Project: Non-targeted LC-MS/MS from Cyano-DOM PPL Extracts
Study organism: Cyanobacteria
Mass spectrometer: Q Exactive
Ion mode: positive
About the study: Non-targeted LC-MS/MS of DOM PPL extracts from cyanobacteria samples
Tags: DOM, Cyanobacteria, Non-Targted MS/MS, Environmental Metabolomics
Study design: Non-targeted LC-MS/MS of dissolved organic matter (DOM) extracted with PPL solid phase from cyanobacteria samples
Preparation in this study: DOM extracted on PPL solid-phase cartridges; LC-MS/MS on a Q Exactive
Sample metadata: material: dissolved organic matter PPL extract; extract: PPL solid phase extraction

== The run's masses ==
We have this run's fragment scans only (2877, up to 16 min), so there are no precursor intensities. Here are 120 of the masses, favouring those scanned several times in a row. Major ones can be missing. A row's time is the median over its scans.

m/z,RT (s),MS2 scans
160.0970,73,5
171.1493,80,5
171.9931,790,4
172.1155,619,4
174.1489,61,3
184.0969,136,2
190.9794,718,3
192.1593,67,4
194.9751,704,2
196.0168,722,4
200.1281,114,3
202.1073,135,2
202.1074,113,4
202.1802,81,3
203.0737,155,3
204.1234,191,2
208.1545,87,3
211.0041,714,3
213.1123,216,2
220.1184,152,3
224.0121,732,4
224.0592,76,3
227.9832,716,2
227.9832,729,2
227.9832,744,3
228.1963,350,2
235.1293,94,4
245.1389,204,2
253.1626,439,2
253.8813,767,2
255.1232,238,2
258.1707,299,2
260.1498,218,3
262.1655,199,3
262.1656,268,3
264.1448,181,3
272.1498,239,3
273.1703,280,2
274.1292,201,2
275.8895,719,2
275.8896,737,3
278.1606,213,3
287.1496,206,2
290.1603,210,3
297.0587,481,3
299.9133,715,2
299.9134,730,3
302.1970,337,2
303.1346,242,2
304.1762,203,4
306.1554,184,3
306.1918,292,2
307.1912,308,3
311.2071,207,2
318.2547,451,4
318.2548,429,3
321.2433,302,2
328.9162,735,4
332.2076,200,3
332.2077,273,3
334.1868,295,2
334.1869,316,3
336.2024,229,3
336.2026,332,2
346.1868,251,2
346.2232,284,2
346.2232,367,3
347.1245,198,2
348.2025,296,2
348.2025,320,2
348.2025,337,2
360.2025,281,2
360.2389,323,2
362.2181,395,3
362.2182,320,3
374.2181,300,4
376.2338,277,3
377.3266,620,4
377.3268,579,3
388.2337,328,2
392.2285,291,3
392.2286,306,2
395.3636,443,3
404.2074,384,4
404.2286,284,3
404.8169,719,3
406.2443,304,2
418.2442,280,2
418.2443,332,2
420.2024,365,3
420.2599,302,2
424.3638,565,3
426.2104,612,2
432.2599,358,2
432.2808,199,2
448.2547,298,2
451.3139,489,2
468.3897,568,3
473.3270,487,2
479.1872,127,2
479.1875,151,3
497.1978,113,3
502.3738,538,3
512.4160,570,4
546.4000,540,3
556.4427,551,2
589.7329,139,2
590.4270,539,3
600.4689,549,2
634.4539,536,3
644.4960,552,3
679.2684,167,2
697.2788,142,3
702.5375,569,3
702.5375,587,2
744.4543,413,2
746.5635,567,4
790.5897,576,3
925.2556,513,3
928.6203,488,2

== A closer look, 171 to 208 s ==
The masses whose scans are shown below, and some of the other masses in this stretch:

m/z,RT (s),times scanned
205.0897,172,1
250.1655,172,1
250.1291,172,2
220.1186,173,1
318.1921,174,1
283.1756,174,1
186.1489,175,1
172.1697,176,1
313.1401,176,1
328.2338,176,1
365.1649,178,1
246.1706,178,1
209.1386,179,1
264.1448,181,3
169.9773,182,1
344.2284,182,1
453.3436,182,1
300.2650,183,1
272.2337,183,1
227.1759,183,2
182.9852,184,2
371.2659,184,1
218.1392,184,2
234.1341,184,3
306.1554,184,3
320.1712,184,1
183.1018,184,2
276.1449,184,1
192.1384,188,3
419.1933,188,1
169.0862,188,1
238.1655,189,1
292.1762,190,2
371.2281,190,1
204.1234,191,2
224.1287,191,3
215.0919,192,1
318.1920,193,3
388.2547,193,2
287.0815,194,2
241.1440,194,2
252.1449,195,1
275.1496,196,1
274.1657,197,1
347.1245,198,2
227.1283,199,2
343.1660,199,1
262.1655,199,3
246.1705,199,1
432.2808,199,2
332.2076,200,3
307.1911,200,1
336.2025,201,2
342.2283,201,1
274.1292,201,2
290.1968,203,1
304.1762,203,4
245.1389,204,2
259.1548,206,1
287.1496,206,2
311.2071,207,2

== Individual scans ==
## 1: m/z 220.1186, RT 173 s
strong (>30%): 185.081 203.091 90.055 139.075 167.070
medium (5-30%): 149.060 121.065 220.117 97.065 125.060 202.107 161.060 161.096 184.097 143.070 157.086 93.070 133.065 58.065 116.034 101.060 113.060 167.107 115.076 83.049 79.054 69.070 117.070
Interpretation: The ion is C9H18NO5+. Confidence 1.00.
Peaks: 69.070: C5H9+; 79.054: C6H7+; 83.049: C5H7O+; 93.070: C7H9+; 97.065: C6H9O+; 101.060: C5H9O2+; 113.060: C6H9O2+; 115.076: C6H11O2+; 121.065: C8H9O+; 125.060: C7H9O2+; 139.075: C8H11O2+; 143.070: C7H11O3+ loss of C2H7NO2; 149.060: C9H9O2+; 157.086: C8H13O3+ loss of CH5NO2; 167.070: C9H11O3+ loss of 2 H2O + NH3; 184.097: C9H14NO3+ loss of 2 H2O; 185.081: C9H13O4+ loss of H2O + NH3; 202.107: C9H16NO4+ loss of H2O; 203.091: C9H15O5+ loss of NH3; 220.117: C9H18NO5+ precursor

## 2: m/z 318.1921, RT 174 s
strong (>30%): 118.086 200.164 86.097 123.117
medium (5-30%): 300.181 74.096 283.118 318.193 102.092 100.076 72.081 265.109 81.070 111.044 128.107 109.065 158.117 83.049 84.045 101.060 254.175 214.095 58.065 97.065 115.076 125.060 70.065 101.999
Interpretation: Ion C15H28NO6+, likely [M+H]+ of C15H27NO6; structure open. Confidence 0.71.
Peaks: 58.065: C3H8N+; 70.065: C4H8N+; 72.081: C4H10N+; 74.096: C4H12N+; 81.070: C6H9+; 83.049: C5H7O+; 84.045: C4H6NO+; 86.097: C5H12N+; 97.065: C6H9O+; 100.076: C5H10NO+; 101.060: C5H9O2+; 102.092: C5H12NO+; 109.065: C7H9O+; 111.044: C6H7O2+; 115.076: C6H11O2+; 118.086: C5H12NO2+; 123.117: C9H15+; 125.060: C7H9O2+; 128.107: C7H14NO+; 158.117: C8H16NO2+; 200.164: C11H22NO2+; 254.175: C14H24NO3+ loss of CH2O2 + H2O; 300.181: C15H26NO5+ loss of H2O; 318.193: C15H28NO6+ precursor

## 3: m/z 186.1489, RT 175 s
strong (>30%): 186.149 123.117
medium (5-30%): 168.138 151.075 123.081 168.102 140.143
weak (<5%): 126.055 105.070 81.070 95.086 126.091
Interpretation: Ion C10H20NO2+, likely [M+H]+ of C10H19NO2; structure open. Confidence 0.85.
Peaks: 81.070: C6H9+; 95.086: C7H11+ loss of C3H9NO2; 105.070: C8H9+; 123.081: C8H11O+; 123.117: C9H15+ loss of CH5NO2; 126.091: C7H12NO+ loss of C3H8O; 140.143: C9H18N+ loss of CH2O2; 168.138: C10H18NO+ loss of H2O; 186.149: C10H20NO2+ precursor

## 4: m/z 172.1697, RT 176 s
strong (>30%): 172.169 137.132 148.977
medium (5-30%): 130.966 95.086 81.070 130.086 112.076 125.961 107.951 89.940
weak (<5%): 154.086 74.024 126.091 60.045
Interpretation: Tentative composition C10H22NO+.

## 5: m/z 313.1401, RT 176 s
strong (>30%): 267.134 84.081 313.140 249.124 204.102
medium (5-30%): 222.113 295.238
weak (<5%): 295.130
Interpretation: The ion is C14H21N2O6+. Confidence 0.96.
Peaks: 84.081: C5H10N+; 204.102: C12H14NO2+; 222.113: C12H16NO3+ loss of C2H5NO3; 249.124: C13H17N2O3+ loss of CH2O2 + H2O; 267.134: C13H19N2O4+ loss of CH2O2; 295.130: C14H19N2O5+ loss of H2O; 313.140: C14H21N2O6+ precursor

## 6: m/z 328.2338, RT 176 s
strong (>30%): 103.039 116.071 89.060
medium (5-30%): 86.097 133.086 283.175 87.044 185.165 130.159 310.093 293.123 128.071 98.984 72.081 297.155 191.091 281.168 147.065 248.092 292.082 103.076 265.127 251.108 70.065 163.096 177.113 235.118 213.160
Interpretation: Tentative composition C14H34NO7+. This scan alone may not settle the call. Confidence 0.79.
Peaks: 87.044: C4H7O2+; 89.060: C4H9O2+; 103.039: C4H7O3+; 103.076: C5H11O2+; 133.086: C6H13O3+; 147.065: C6H11O4+; 163.096: C7H15O4+; 177.113: C8H17O4+; 283.175: C12H27O7+ loss of C2H7N

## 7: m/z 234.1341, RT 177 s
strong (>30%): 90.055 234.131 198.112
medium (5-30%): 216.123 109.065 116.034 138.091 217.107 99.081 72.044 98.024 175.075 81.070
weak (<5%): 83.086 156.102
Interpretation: The ion is C10H20NO5+. Confidence 1.00.
Peaks: 72.044: C3H6NO+; 81.070: C6H9+; 83.086: C6H11+; 90.055: C3H8NO2+; 98.024: C4H4NO2+; 99.081: C6H11O+; 109.065: C7H9O+; 116.034: C4H6NO3+; 138.091: C8H12NO+; 156.102: C8H14NO2+ loss of C2H6O3; 198.112: C10H16NO3+ loss of 2 H2O; 216.123: C10H18NO4+ loss of H2O; 217.107: C10H17O5+ loss of NH3; 234.131: C10H20NO5+ precursor

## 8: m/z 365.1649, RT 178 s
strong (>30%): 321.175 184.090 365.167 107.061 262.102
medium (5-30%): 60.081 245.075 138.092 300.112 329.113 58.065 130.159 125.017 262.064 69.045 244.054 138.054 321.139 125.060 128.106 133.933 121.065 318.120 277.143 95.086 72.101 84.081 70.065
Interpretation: Mass differences fit CO2 to 321.175. Small ions: 138.092 C8H12NO+, 130.159 C8H20N+, 125.060 C7H9O2+, 121.065 C8H9O+, 107.061 C6H7N2+, 95.086 C7H11+, 84.081 C5H10N+, 70.065 C4H8N+, 69.045 C3H5N2+, 60.081 C3H10N+, 58.065 C3H8N+. Ranked ion formulas (unconfirmed): C17H25N4O3S+, score 0.15.

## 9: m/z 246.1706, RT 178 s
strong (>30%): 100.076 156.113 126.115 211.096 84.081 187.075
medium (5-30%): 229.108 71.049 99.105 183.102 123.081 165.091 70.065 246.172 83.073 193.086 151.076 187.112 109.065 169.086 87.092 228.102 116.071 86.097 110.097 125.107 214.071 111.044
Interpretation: The ion is C12H24NO4+. This scan alone may not settle the call. Confidence 0.95.
Peaks: 71.049: C4H7O+; 109.065: C7H9O+; 111.044: C6H7O2+; 123.081: C8H11O+; 151.076: C9H11O2+; 165.091: C10H13O2+; 169.086: C9H13O3+; 183.102: C10H15O3+; 246.172: C12H24NO4+ precursor

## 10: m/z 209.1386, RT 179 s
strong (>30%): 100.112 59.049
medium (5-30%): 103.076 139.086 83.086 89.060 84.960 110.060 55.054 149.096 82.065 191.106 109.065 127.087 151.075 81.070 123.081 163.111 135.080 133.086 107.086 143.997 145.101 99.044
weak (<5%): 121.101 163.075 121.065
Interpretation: The ion is C9H21O5+.

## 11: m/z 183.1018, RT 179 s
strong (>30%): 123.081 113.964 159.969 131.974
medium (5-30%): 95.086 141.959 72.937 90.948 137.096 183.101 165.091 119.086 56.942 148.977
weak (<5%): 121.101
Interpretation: Ion C10H15O3+, likely [M+H]+ of C10H14O3; structure open. Some main peaks are unassigned, so the spectrum may be mixed.

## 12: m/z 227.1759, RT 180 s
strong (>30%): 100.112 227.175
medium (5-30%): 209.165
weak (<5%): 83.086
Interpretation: The ion is C12H23N2O2+. Confidence 1.00.
Peaks: 83.086: C6H11+; 100.112: C6H14N+; 209.165: C12H21N2O+ loss of H2O; 227.175: C12H23N2O2+ precursor

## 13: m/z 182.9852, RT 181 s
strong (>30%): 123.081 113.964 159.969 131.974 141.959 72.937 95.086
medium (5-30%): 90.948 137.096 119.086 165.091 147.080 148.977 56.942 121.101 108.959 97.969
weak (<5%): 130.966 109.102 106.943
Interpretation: Reads as inorganic or metal-containing ion. Confidence 0.80.

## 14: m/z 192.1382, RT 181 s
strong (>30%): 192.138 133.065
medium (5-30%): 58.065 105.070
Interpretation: The ion is C12H18NO+. Confidence 0.91.
Peaks: 58.065: C3H8N+; 105.070: C8H9+ loss of C4H9NO; 133.065: C9H9O+ loss of C3H9N; 192.138: C12H18NO+ precursor

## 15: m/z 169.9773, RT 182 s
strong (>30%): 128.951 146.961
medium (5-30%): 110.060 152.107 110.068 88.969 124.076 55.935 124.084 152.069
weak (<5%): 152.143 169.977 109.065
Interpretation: Likely iron adduct ion: FeC4H6N2O2+. Confidence 0.73.

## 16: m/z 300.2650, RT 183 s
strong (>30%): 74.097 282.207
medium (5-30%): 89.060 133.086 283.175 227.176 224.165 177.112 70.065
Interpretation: Small ions: 89.060 C4H9O2+, 74.097 C4H12N+, 70.065 C4H8N+.

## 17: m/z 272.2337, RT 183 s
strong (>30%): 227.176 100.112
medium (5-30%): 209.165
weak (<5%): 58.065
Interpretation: Mass differences fit C2H7N to 227.176. Small ions: 100.112 C6H14N+. Ranked ion formulas (unconfirmed): C14H30N3O2+, score 0.42.

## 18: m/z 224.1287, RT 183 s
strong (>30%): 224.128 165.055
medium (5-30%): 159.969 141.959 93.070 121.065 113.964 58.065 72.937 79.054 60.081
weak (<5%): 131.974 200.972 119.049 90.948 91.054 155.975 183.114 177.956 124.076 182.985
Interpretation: The ion is C12H18NO3+. Confidence 1.00.
Peaks: 58.065: C3H8N+; 60.081: C3H10N+; 79.054: C6H7+; 91.054: C7H7+; 93.070: C7H9+; 119.049: C8H7O+; 121.065: C8H9O+; 124.076: C7H10NO+; 165.055: C9H9O3+ loss of C3H9N; 224.128: C12H18NO3+ precursor

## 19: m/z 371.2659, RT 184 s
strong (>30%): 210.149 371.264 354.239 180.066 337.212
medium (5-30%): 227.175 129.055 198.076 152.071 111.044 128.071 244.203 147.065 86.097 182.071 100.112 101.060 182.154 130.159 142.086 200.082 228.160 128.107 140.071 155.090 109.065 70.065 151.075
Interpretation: [M+H]+ of C18H34N4O4; a weak lead is N'-[6-[(6-amino-6-oxohexanoyl)amino]hexyl]hexanediamide, NC(=O)CCCCC(=O)NCCCCCCNC(=O)CCCCC(N)=O or something close to it. Confidence 0.51.
Peaks: 70.065: C4H8N+; 86.097: C5H12N+; 100.112: C6H14N+; 101.060: C5H9O2+; 109.065: C7H9O+; 111.044: C6H7O2+; 128.071: C6H10NO2+; 128.107: C7H14NO+; 129.055: C6H9O3+; 130.159: C8H20N+; 140.071: C7H10NO2+; 142.086: C7H12NO2+; 147.065: C6H11O4+; 151.075: C9H11O2+; 152.071: C8H10NO2+; 180.066: C9H10NO3+; 182.071: C11H8N3+; 182.154: C11H20NO+; 198.076: C9H12NO4+; 200.082: C11H10N3O+; 210.149: C12H20NO2+; 227.175: C12H23N2O2+; 228.160: C12H22NO3+; 244.203: C12H26N3O2+; 354.239: C18H32N3O4+ loss of NH3; 371.264: C18H35N4O4+ precursor
Structure candidates for C18H34N4O4 [M+H]+, most likely first: N'-[6-[(6-amino-6-oxohexanoyl)amino]hexyl]hexanediamide, NC(=O)CCCCC(=O)NCCCCCCNC(=O)CCCCC(N)=O, p=0.42; other, p=0.58

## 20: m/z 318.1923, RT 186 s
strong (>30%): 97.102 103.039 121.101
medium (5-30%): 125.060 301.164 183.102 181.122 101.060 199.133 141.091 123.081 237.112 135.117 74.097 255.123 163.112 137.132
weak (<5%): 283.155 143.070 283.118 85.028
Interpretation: Tentative composition C15H28NO6+. Confidence 0.89.
Peaks: 85.028: C4H5O2+; 97.102: C7H13+; 101.060: C5H9O2+; 103.039: C4H7O3+; 121.101: C9H13+; 123.081: C8H11O+; 125.060: C7H9O2+; 135.117: C10H15+; 137.132: C10H17+; 141.091: C8H13O2+; 143.070: C7H11O3+; 163.112: C11H15O+; 181.122: C11H17O2+; 183.102: C10H15O3+; 199.133: C11H19O3+; 237.112: C13H17O4+; 255.123: C13H19O5+; 283.155: C15H23O5+ loss of H2O + NH3; 301.164: C15H25O6+ loss of NH3

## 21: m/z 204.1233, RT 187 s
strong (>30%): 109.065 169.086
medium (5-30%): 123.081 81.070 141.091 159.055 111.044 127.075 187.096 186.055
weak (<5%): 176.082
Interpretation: The ion is C9H18NO4+. Confidence 1.00. Class: Lactones.
Peaks: 81.070: C6H9+; 109.065: C7H9O+; 111.044: C6H7O2+; 123.081: C8H11O+; 127.075: C7H11O2+ loss of C2H7NO2; 141.091: C8H13O2+ loss of CH5NO2; 169.086: C9H13O3+ loss of H2O + NH3; 187.096: C9H15O4+ loss of NH3

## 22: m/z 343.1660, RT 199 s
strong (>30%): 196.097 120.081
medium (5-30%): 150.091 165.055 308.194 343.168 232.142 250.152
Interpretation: Ion C19H23N2O4+, likely [M+H]+ of C19H22N2O4; structure open. Confidence 0.99. Class: Carboxylic acids and derivatives.
Peaks: 120.081: C8H10N+; 150.091: C9H12NO+; 165.055: C9H9O3+; 196.097: C10H14NO3+; 343.168: C19H23N2O4+ precursor
Structure candidates for C19H22N2O4 [M+H]+, most likely first: CN(C(=O)C(N)Cc1ccccc1)C(Cc1ccc(O)cc1)C(=O)O (in silico), p=0.13; other, p=0.87

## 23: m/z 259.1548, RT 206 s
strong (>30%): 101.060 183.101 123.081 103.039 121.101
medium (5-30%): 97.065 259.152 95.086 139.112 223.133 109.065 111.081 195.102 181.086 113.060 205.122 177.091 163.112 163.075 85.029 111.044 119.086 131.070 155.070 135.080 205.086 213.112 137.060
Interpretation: Tentative composition C13H23O5+. Confidence 0.61.
Peaks: 85.029: C4H5O2+; 95.086: C7H11+; 97.065: C6H9O+; 101.060: C5H9O2+; 103.039: C4H7O3+; 109.065: C7H9O+; 111.044: C6H7O2+; 111.081: C7H11O+; 113.060: C6H9O2+; 119.086: C9H11+; 121.101: C9H13+; 123.081: C8H11O+; 131.070: C6H11O3+; 135.080: C9H11O+; 137.060: C8H9O2+; 139.112: C9H15O+; 155.070: C8H11O3+; 163.075: C10H11O2+; 163.112: C11H15O+; 177.091: C11H13O2+; 181.086: C10H13O3+; 183.101: C10H15O3+ loss of C3H8O2; 195.102: C11H15O3+; 205.122: C13H17O2+ loss of 3 H2O; 213.112: C11H17O4+ loss of C2H6O; 223.133: C13H19O3+ loss of 2 H2O; 259.152: C13H23O5+ precursor

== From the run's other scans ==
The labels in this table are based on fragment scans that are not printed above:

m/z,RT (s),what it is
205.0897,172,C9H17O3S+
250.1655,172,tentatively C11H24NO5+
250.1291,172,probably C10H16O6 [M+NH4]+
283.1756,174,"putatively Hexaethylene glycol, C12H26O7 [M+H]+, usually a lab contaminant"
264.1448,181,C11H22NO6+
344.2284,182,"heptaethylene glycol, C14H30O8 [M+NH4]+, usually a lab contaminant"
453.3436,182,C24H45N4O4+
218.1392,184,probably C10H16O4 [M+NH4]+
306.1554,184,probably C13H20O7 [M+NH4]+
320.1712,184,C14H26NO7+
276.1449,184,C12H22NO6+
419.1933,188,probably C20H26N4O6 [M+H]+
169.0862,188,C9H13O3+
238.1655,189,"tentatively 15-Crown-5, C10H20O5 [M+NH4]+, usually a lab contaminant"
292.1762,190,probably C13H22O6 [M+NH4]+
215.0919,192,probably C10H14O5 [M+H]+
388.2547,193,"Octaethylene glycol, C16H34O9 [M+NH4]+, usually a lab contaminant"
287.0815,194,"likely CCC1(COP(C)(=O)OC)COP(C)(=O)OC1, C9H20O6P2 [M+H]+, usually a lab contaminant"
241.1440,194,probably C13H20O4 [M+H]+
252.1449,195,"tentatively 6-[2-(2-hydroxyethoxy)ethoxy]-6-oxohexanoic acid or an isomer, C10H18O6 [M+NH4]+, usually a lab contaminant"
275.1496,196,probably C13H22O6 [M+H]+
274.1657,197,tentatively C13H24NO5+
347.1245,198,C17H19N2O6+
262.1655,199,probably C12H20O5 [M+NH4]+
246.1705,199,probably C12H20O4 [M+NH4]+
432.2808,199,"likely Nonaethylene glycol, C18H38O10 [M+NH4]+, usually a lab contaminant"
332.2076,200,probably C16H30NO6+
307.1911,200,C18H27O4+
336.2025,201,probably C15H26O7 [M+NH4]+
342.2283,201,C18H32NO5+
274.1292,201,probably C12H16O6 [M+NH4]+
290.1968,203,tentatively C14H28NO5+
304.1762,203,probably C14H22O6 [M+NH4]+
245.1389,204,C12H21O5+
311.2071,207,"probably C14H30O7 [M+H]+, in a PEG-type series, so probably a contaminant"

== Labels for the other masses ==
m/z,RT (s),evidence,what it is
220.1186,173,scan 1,C9H18NO5+
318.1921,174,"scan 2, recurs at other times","probably C15H27NO6 [M+H]+ (perhaps background, or a peak's tail)"
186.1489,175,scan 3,probably C10H19NO2 [M+H]+
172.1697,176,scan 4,tentatively C10H22NO+
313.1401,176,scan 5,C14H21N2O6+
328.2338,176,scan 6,tentatively C14H34NO7+
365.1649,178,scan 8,unknown
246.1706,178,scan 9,probably C12H24NO4+
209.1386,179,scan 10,probably C9H21O5+
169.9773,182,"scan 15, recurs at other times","probably an iron adduct ion (perhaps background, or a peak's tail)"
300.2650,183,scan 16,unknown
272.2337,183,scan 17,unknown
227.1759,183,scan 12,C12H23N2O2+
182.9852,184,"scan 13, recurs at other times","probably an inorganic or metal-containing ion (perhaps background, or a peak's tail)"
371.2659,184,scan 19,"tentatively N'-[6-[(6-amino-6-oxohexanoyl)amino]hexyl]hexanediamide or an isomer, C18H34N4O4 [M+H]+, usually a lab contaminant"
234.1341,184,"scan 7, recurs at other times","C10H20NO5+ (perhaps background, or a peak's tail)"
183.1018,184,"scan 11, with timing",probably [M+H-H2O]+ of the molecule that gives 218.1392 (C10H16O4)
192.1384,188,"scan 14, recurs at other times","C12H18NO+ (perhaps background, or a peak's tail)"
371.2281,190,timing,"probably [M+H]+ of the molecule that gives 388.2547 (Octaethylene glycol), usually a lab contaminant"
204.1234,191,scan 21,C9H18NO4+
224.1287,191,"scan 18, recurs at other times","C12H18NO3+ (perhaps background, or a peak's tail)"
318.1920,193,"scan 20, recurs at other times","tentatively C15H28NO6+ (perhaps background, or a peak's tail)"
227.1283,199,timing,probably [M+H-H2O]+ of the molecule that gives 262.1655 (C12H20O5)
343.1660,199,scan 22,probably C19H22N2O4 [M+H]+
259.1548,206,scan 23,tentatively C13H23O5+
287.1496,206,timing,probably [M+H]+ of the molecule that gives 304.1762 (C14H22O6)

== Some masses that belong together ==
- At 184 s, 2 masses probably come from one molecule, C10H16O4: 218.1392 [M+NH4]+ and 183.1018 [M+H-H2O]+.
- At 193 s, 2 masses probably come from one molecule, Octaethylene glycol (C16H34O9), usually a lab contaminant: 388.2547 [M+NH4]+ and 371.2281 [M+H]+.
- At 199 s, 2 masses probably come from one molecule, C12H20O5: 262.1655 [M+NH4]+ and 227.1283 [M+H-H2O]+.
- At 203 s, 2 masses probably come from one molecule, C14H22O6: 304.1762 [M+NH4]+ and 287.1496 [M+H]+.